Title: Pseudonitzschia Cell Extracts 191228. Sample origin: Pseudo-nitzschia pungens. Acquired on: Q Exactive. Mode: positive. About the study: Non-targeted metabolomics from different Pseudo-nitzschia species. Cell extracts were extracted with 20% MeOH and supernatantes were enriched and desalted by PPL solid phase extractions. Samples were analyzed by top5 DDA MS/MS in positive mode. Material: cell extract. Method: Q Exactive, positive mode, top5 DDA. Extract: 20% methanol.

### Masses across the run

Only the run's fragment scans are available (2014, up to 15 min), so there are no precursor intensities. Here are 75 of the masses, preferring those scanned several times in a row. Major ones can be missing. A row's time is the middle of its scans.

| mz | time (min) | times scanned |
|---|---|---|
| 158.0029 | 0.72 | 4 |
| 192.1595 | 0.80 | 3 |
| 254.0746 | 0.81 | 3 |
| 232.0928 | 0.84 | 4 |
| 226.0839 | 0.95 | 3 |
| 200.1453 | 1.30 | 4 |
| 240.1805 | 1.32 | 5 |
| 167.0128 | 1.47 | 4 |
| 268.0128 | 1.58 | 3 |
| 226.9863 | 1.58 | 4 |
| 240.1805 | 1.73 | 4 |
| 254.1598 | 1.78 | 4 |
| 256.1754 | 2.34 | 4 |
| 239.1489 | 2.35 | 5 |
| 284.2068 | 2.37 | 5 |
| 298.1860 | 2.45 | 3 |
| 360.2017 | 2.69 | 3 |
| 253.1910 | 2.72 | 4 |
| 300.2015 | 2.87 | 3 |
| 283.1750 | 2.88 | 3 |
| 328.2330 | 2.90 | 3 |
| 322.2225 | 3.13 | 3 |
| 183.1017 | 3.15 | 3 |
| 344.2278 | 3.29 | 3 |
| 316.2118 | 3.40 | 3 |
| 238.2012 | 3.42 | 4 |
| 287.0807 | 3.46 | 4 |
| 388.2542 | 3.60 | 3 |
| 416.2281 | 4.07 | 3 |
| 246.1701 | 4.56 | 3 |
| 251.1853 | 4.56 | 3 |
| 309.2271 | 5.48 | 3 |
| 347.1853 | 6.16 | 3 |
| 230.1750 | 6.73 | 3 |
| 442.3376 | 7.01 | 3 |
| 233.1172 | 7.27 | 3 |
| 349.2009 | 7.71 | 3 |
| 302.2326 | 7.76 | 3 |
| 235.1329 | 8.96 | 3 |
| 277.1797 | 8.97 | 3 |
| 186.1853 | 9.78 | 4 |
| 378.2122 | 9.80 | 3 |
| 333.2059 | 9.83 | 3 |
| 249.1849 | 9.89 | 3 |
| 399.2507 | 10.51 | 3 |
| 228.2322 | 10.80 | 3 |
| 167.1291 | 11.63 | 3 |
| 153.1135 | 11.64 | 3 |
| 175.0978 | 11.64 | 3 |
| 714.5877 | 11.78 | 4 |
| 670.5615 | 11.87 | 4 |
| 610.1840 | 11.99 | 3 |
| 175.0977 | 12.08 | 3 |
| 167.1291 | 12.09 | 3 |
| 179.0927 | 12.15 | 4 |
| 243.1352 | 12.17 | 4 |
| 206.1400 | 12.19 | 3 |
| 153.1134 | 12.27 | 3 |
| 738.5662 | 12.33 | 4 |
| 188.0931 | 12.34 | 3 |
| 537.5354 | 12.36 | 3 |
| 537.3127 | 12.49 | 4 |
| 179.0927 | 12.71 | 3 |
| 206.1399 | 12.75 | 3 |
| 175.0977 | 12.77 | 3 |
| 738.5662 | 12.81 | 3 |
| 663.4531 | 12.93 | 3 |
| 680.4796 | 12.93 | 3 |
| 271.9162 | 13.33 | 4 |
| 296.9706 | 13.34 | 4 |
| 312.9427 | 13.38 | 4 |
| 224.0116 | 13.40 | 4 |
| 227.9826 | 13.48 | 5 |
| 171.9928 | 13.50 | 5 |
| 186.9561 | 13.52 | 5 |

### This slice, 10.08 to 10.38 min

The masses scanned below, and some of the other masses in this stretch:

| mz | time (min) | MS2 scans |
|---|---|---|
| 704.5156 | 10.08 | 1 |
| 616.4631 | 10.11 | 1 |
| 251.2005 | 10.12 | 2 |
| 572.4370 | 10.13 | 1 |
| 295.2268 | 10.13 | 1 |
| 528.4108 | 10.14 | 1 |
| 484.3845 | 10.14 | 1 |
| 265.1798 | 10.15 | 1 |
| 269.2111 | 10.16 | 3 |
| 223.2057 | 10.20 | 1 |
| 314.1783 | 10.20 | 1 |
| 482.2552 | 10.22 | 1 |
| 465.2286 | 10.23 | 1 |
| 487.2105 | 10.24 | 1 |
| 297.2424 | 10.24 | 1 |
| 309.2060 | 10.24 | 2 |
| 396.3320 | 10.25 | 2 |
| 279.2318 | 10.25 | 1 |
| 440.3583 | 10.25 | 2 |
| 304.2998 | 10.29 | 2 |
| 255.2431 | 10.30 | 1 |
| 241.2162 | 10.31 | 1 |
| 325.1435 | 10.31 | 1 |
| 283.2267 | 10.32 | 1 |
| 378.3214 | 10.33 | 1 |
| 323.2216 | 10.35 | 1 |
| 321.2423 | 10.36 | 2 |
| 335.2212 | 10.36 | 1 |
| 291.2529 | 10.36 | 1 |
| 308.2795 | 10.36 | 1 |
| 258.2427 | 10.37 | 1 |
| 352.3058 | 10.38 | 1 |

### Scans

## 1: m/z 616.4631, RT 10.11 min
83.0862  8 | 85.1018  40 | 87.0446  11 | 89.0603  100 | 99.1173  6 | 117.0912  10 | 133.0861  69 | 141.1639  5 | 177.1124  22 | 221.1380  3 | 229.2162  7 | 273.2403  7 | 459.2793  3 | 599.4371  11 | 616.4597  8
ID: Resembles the [M+NH4]+ spectrum of Polidocanol (CCCCCCCCCCCCOCCOCCOCCOCCOCCOCCOCCOCCOCCO, m/z 600.4681); the precursor differs by +O. Likely C30H62O11, observed as [M+NH4]+. Most simply an extra oxygen (hydroxylated or oxidized form), position undetermined. The scaffold is a hypothesis.
Fragment ions:
  83.0862: C6H11+
  85.1018: C6H13+
  87.0446: C4H7O2+
  89.0603: C4H9O2+
  99.1173: C7H15+
  117.0912: C6H13O2+
  133.0861: C6H13O3+
  177.1124: C8H17O4+
  221.1380: C10H21O5+
  229.2162: C14H29O2+
  599.4371: C30H63O11+
  616.4597: C30H66NO11+ precursor

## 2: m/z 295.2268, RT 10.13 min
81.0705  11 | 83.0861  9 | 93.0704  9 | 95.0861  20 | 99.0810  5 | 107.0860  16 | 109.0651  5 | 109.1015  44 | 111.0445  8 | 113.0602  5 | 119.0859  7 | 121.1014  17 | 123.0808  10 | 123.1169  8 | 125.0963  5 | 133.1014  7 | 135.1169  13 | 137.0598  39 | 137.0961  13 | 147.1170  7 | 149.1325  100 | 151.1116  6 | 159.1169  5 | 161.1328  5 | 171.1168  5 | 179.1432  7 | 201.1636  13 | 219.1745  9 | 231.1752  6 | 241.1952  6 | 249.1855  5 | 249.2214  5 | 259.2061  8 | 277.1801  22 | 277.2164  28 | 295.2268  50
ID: The ion is C18H31O3+.
Fragment ions:
  81.0705: C6H9+
  83.0861: C6H11+
  93.0704: C7H9+
  95.0861: C7H11+
  99.0810: C6H11O+
  107.0860: C8H11+
  109.0651: C7H9O+
  109.1015: C8H13+
  111.0445: C6H7O2+
  113.0602: C6H9O2+
  119.0859: C9H11+
  121.1014: C9H13+
  123.0808: C8H11O+
  123.1169: C9H15+
  125.0963: C8H13O+
  133.1014: C10H13+
  135.1169: C10H15+
  137.0598: C8H9O2+
  137.0961: C9H13O+
  147.1170: C11H15+
  149.1325: C11H17+
  151.1116: C10H15O+
  159.1169: C12H15+
  161.1328: C12H17+
  179.1432: C12H19O+
  201.1636: C15H21+
  219.1745: C15H23O+
  231.1752: C16H23O+
  241.1952: C18H25+
  249.1855: C16H25O2+
  249.2214: C17H29O+
  259.2061: C18H27O+
  277.2164: C18H29O2+
  295.2268: C18H31O3+ precursor

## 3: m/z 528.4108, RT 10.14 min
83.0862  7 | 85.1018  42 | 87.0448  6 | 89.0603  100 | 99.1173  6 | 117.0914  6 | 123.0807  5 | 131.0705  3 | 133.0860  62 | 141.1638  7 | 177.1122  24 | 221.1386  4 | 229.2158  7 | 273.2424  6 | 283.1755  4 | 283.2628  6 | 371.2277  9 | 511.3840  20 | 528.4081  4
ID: Ion C26H58NO9+, likely [M+NH4]+ of C26H54O9; structure open.
Structure candidates for C26H54O9 [M+NH4]+, most likely first:
  CCCCCCCCCCOCCOCCOCCOCCOCCOCCOCCOCCO: 0.46
  CC(C)CCCCCCCOCCOCCOCCOCCOCCOCCOCCOCCO: 0.05
  something else: 0.49
Fragment ions:
  83.0862: C6H11+
  85.1018: C6H13+
  87.0448: C4H7O2+
  89.0603: C4H9O2+
  99.1173: C7H15+
  117.0914: C6H13O2+
  123.0807: C8H11O+
  133.0860: C6H13O3+
  141.1638: C10H21+
  177.1122: C8H17O4+
  229.2158: C14H29O2+
  273.2424: C16H33O3+
  371.2277: C16H35O9+
  511.3840: C26H55O9+
  528.4081: C26H58NO9+ precursor

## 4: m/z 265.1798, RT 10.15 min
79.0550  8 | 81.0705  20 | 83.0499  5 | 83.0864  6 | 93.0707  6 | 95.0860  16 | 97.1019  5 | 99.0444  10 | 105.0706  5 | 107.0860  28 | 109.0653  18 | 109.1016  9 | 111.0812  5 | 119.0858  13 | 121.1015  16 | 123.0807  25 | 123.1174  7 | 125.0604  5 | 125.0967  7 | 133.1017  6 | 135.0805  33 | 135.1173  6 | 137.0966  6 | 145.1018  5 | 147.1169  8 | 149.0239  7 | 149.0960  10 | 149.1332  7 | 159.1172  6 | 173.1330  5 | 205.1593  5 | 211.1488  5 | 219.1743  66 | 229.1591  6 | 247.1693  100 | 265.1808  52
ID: The ion is C16H25O3+.
Fragment ions:
  79.0550: C6H7+
  81.0705: C6H9+
  83.0499: C5H7O+
  83.0864: C6H11+
  93.0707: C7H9+
  95.0860: C7H11+
  97.1019: C7H13+
  99.0444: C5H7O2+
  105.0706: C8H9+
  107.0860: C8H11+
  109.0653: C7H9O+
  109.1016: C8H13+
  111.0812: C7H11O+
  119.0858: C9H11+
  121.1015: C9H13+
  123.0807: C8H11O+
  123.1174: C9H15+
  125.0604: C7H9O2+
  125.0967: C8H13O+
  133.1017: C10H13+
  135.0805: C9H11O+
  135.1173: C10H15+
  137.0966: C9H13O+
  145.1018: C11H13+
  147.1169: C11H15+
  149.0960: C10H13O+
  149.1332: C11H17+
  159.1172: C12H15+
  173.1330: C13H17+
  205.1593: C14H21O+
  211.1488: C16H19+
  219.1743: C15H23O+
  229.1591: C16H21O+
  247.1693: C16H23O2+
  265.1808: C16H25O3+ precursor

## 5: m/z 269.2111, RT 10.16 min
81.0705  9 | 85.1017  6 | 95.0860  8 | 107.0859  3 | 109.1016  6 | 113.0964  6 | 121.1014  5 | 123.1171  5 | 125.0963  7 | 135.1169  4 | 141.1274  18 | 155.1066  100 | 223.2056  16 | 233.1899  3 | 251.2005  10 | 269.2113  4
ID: The ion is C16H29O3+.
Fragment ions:
  81.0705: C6H9+
  85.1017: C6H13+
  95.0860: C7H11+
  109.1016: C8H13+
  113.0964: C7H13O+
  121.1014: C9H13+
  123.1171: C9H15+
  125.0963: C8H13O+
  141.1274: C9H17O+
  155.1066: C9H15O2+
  223.2056: C15H27O+
  251.2005: C16H27O2+
  269.2113: C16H29O3+ precursor

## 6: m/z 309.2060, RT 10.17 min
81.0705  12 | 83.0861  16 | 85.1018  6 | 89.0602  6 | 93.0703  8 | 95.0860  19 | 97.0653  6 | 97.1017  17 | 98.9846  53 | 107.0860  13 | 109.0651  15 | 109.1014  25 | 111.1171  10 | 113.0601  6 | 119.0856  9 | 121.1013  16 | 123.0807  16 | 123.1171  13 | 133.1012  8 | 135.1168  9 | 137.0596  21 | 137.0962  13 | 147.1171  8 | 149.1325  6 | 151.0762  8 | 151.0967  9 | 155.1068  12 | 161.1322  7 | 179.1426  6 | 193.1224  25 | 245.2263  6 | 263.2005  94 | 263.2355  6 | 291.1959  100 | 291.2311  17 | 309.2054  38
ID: The ion is C18H29O4+.
Fragment ions:
  81.0705: C6H9+
  83.0861: C6H11+
  85.1018: C6H13+
  93.0703: C7H9+
  95.0860: C7H11+
  97.0653: C6H9O+
  97.1017: C7H13+
  107.0860: C8H11+
  109.0651: C7H9O+
  109.1014: C8H13+
  111.1171: C8H15+
  113.0601: C6H9O2+
  119.0856: C9H11+
  121.1013: C9H13+
  123.0807: C8H11O+
  123.1171: C9H15+
  133.1012: C10H13+
  135.1168: C10H15+
  137.0596: C8H9O2+
  137.0962: C9H13O+
  147.1171: C11H15+
  149.1325: C11H17+
  151.0762: C9H11O2+
  151.0967: C6H15O4+
  155.1068: C9H15O2+
  161.1322: C12H17+
  179.1426: C12H19O+
  193.1224: C12H17O2+
  263.2005: C17H27O2+
  291.1959: C18H27O3+
  309.2054: C18H29O4+ precursor

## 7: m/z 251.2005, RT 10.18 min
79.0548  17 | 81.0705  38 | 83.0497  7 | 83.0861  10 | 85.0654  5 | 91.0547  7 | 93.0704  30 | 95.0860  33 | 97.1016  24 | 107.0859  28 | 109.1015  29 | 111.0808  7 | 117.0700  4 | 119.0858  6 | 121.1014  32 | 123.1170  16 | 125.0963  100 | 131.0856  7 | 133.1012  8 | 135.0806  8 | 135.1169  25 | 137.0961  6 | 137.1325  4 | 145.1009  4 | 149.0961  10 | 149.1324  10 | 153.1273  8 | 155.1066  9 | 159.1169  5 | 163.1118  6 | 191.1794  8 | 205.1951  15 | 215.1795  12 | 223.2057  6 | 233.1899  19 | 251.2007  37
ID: The ion is C16H27O2+.
Fragment ions:
  79.0548: C6H7+
  81.0705: C6H9+
  83.0497: C5H7O+
  83.0861: C6H11+
  85.0654: C5H9O+
  91.0547: C7H7+
  93.0704: C7H9+
  95.0860: C7H11+
  97.1016: C7H13+
  107.0859: C8H11+
  109.1015: C8H13+
  111.0808: C7H11O+
  119.0858: C9H11+
  121.1014: C9H13+
  123.1170: C9H15+
  125.0963: C8H13O+
  131.0856: C10H11+
  133.1012: C10H13+
  135.0806: C9H11O+
  135.1169: C10H15+
  137.0961: C9H13O+
  137.1325: C10H17+
  149.0961: C10H13O+
  149.1324: C11H17+
  153.1273: C10H17O+
  155.1066: C9H15O2+
  163.1118: C11H15O+
  191.1794: C14H23+
  205.1951: C15H25+
  215.1795: C16H23+
  223.2057: C15H27O+
  233.1899: C16H25O+
  251.2007: C16H27O2+ precursor

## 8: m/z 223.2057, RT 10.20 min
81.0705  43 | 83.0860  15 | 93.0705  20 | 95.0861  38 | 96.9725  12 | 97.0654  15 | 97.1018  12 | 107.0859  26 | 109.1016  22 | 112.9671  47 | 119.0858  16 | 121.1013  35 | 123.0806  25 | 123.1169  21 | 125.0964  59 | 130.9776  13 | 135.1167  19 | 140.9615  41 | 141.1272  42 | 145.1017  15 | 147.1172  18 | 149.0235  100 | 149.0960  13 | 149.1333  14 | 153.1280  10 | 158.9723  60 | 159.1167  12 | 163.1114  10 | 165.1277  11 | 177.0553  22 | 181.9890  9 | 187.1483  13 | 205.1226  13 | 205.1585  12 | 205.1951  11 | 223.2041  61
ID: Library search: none. No formula scored well. Losses from the precursor: H2O to 205.1951. By mass alone: 165.1277 C11H17O+, 153.1280 C10H17O+, 149.1333 C11H17+, 135.1167 C10H15+, 125.0964 C8H13O+, 123.1169 C9H15+, 123.0806 C8H11O+, 121.1013 C9H13+, 109.1016 C8H13+, 107.0859 C8H11+, 97.1018 C7H13+, 97.0654 C6H9O+, 95.0861 C7H11+, 93.0705 C7H9+, 83.0860 C6H11+, 81.0705 C6H9+.

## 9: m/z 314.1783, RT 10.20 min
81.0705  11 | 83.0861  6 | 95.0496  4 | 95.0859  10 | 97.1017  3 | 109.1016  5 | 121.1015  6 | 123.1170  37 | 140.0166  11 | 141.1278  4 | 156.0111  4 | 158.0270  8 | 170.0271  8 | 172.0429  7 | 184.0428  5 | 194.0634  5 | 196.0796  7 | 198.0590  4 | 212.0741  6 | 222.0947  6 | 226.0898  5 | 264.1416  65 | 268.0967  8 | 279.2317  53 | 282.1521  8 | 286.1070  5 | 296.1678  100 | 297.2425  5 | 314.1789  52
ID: Ion C16H28NO3S+, likely [M+H]+ of C16H27NO3S; structure open.
Structure candidates for C16H27NO3S [M+H]+, most likely first:
  CCCCCCCCCCC(O)c1nc(C(=O)OC)cs1 (in silico): 0.08
  COC(=O)c1sccc1NCCC(C)CCCC(C)(C)O: 0.06
  methyl 2-amino-5-(10-hydroxydecyl)thiophene-3-carboxylate, COC(=O)c1cc(CCCCCCCCCCO)sc1N: 0.06
  something else: 0.80
Fragment ions:
  81.0705: C6H9+
  83.0861: C6H11+
  95.0496: C6H7O+
  95.0859: C7H11+
  109.1016: C8H13+
  121.1015: C9H13+
  123.1170: C9H15+
  140.0166: C6H6NOS+
  156.0111: C6H6NO2S+
  158.0270: C6H8NO2S+
  170.0271: C7H8NO2S+
  172.0429: C7H10NO2S+
  184.0428: C8H10NO2S+
  196.0796: C10H14NOS+
  198.0590: C9H12NO2S+
  212.0741: C10H14NO2S+
  226.0898: C11H16NO2S+
  264.1416: C15H22NOS+
  282.1521: C15H24NO2S+
  296.1678: C16H26NO2S+
  314.1789: C16H28NO3S+ precursor

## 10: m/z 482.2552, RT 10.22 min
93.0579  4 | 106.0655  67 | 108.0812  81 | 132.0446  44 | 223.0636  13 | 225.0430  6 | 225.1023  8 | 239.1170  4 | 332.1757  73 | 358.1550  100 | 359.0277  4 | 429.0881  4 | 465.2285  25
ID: Ion C29H32N5O2+, likely [M+NH4]+ of C29H28N4O2; structure open.
Structure candidates for C29H28N4O2 [M+NH4]+, most likely first:
  Cc1ccc(NC(=O)Nc2ccc(Cc3ccc(NC(=O)Nc4ccc(C)cc4)cc3)cc2)cc1: 0.14
  Cc1cccc(NC(=O)Nc2ccc(Cc3ccc(NC(=O)Nc4cccc(C)c4)cc3)cc2)c1: 0.07
  Cc1ccccc1NC(=O)Nc1ccc(Cc2ccc(NC(=O)Nc3ccccc3C)cc2)cc1: 0.04
  something else: 0.75
Fragment ions:
  106.0655: C7H8N+
  108.0812: C7H10N+
  132.0446: C8H6NO+
  223.0636: C14H9NO2+•
  225.1023: C14H13N2O+
  332.1757: C21H22N3O+
  358.1550: C22H20N3O2+
  465.2285: C29H29N4O2+

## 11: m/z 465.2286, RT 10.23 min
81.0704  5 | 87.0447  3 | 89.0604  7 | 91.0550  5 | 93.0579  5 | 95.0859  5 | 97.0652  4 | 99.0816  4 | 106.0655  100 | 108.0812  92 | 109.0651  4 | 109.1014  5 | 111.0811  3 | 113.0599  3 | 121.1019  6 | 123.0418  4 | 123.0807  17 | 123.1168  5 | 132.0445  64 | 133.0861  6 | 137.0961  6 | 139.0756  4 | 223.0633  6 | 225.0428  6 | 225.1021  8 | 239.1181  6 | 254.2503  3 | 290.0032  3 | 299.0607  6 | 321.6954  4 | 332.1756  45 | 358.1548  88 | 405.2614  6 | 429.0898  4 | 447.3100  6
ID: Appears at about the same time as scan 10, and the two masses fit one molecule, C29H28N4O2, as [M+NH4]+ there and [M+H]+ here. The ion is then C29H29N4O2+.
Fragment ions:
  81.0704: C6H9+
  91.0550: C7H7+
  95.0859: C7H11+
  106.0655: C7H8N+
  108.0812: C7H10N+
  109.1014: C8H13+
  121.1019: C9H13+
  123.0807: C8H11O+
  123.1168: C9H15+
  132.0445: C8H6NO+
  137.0961: C9H13O+
  139.0756: C8H11O2+
  225.1021: C14H13N2O+
  239.1181: C15H15N2O+
  332.1756: C21H22N3O+
  358.1548: C22H20N3O2+

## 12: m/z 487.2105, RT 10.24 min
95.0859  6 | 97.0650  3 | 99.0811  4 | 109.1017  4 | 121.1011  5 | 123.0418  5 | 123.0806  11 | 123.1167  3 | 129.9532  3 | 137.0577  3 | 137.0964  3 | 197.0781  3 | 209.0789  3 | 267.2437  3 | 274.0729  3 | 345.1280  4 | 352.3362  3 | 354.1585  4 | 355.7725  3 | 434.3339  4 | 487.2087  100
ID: Comes out with scan 10, and together they fit one molecule, C29H28N4O2, as [M+NH4]+ there and [M+Na]+ here. So this ion is probably C29H28N4NaO2+.
Fragment ions:
  95.0859: C7H11+
  97.0650: C6H9O+
  99.0811: C6H11O+
  109.1017: C8H13+
  121.1011: C9H13+
  123.0418: C5H8NaO2+
  123.0806: C8H11O+
  123.1167: C9H15+
  137.0577: C6H10NaO2+
  137.0964: C9H13O+
  345.1280: C26H17O+
  354.1585: C21H21N3NaO+
  487.2087: C29H28N4NaO2+ precursor

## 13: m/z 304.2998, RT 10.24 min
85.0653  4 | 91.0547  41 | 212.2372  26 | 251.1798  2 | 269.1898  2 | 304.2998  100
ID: The ion is C21H38N+. Likely class: Benzene and substituted derivatives.
Fragment ions:
  91.0547: C7H7+
  212.2372: C14H30N+
  304.2998: C21H38N+ precursor

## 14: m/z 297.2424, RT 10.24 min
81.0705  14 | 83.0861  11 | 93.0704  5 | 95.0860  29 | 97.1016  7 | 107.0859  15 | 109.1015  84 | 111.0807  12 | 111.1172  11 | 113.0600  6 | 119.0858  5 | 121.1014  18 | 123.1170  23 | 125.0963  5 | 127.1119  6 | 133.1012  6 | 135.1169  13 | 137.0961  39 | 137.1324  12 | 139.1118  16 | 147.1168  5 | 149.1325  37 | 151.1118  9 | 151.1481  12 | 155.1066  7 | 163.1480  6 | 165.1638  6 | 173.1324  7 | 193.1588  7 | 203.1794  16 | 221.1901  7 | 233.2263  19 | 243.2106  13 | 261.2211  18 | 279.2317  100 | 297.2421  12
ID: Ion C18H33O3+, likely [M+H]+ of C18H32O3; structure open.
Fragment ions:
  81.0705: C6H9+
  83.0861: C6H11+
  93.0704: C7H9+
  95.0860: C7H11+
  97.1016: C7H13+
  107.0859: C8H11+
  109.1015: C8H13+
  111.0807: C7H11O+
  111.1172: C8H15+
  113.0600: C6H9O2+
  119.0858: C9H11+
  121.1014: C9H13+
  123.1170: C9H15+
  125.0963: C8H13O+
  127.1119: C8H15O+
  133.1012: C10H13+
  135.1169: C10H15+
  137.0961: C9H13O+
  137.1324: C10H17+
  139.1118: C9H15O+
  147.1168: C11H15+
  149.1325: C11H17+
  151.1118: C10H15O+
  151.1481: C11H19+
  155.1066: C9H15O2+
  163.1480: C12H19+
  165.1638: C12H21+
  193.1588: C13H21O+
  203.1794: C15H23+
  221.1901: C15H25O+
  233.2263: C17H29+
  243.2106: C18H27+
  261.2211: C18H29O+
  279.2317: C18H31O2+
  297.2421: C18H33O3+ precursor

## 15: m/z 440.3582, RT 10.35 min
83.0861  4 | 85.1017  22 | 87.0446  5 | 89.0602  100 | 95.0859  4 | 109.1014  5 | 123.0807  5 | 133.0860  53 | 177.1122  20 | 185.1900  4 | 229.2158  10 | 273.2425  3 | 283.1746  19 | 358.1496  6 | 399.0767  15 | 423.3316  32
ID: Ion C22H50NO7+, likely [M+NH4]+ of C22H46O7; structure open.
Structure candidates for C22H46O7 [M+NH4]+, most likely first:
  CCCCCCCCCCOCCOCCOCCOCCOCCOCCO: 0.45
  CC(C)CCCCCCCOCCOCCOCCOCCOCCOCCO: 0.06
  something else: 0.49
Fragment ions:
  85.1017: C6H13+
  87.0446: C4H7O2+
  89.0602: C4H9O2+
  95.0859: C7H11+
  109.1014: C8H13+
  123.0807: C8H11O+
  133.0860: C6H13O3+
  177.1122: C8H17O4+
  229.2158: C14H29O2+
  423.3316: C22H47O7+

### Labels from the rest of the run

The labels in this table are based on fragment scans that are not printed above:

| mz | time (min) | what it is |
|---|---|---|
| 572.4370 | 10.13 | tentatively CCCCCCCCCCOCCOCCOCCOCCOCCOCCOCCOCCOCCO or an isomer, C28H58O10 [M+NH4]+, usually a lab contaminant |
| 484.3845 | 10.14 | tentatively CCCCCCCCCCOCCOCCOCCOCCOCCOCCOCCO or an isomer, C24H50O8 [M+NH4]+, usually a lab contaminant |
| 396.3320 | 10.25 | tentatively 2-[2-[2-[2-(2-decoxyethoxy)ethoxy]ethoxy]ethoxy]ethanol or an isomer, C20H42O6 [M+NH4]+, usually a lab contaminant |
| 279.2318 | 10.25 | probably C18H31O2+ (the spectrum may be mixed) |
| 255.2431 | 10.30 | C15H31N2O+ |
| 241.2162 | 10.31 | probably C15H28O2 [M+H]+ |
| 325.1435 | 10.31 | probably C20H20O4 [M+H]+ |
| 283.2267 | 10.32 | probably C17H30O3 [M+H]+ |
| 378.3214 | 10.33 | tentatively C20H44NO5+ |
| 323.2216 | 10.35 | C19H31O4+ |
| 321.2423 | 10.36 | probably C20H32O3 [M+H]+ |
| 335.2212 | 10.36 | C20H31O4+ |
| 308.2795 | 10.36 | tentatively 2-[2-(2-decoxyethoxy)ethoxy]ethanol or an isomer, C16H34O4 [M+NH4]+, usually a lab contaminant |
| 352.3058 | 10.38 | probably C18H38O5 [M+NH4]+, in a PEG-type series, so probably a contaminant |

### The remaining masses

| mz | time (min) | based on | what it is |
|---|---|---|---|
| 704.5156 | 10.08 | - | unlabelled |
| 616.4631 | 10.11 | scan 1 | probably C30H62O11 [M+NH4]+, in a PEG-type series, so probably a contaminant |
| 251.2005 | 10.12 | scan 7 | C16H27O2+ |
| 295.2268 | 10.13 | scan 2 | C18H31O3+ |
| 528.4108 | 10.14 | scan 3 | probably C26H54O9 [M+NH4]+, in a PEG-type series, so probably a contaminant |
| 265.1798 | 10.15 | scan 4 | C16H25O3+ |
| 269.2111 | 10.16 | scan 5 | C16H29O3+ |
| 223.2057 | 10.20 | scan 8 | unlabelled |
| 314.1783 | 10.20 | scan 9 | probably C16H27NO3S [M+H]+ |
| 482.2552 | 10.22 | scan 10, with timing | probably [M+NH4]+ of the molecule that gives 465.2286 (C29H28N4O2) |
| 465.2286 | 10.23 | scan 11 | probably C29H28N4O2 [M+H]+ |
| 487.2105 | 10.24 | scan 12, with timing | probably [M+Na]+ of the molecule that gives 465.2286 (C29H28N4O2) |
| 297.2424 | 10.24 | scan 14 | probably C18H32O3 [M+H]+ |
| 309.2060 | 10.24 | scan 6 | C18H29O4+ |
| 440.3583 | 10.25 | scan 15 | probably C22H46O7 [M+NH4]+, in a PEG-type series, so probably a contaminant |
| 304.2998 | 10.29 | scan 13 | C21H38N+ |
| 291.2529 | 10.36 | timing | probably [M+H]+ of the molecule that gives 308.2795 (tentatively 2-[2-(2-decoxyethoxy)ethoxy]ethanol or an isomer), usually a lab contaminant |
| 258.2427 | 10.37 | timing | probably [M+NH4]+ of the molecule that gives 241.2162 (C15H28O2) |

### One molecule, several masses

- At 10.23 min, 3 masses probably come from one molecule, C29H28N4O2: 465.2286 [M+H]+, 487.2105 [M+Na]+ and 482.2552 [M+NH4]+.
- At 10.31 min, 2 masses probably come from one molecule, C15H28O2: 241.2162 [M+H]+ and 258.2427 [M+NH4]+.
- At 10.36 min, 2 masses probably come from one molecule, tentatively 2-[2-(2-decoxyethoxy)ethoxy]ethanol or an isomer (C16H34O4), usually a lab contaminant: 308.2795 [M+NH4]+ and 291.2529 [M+H]+.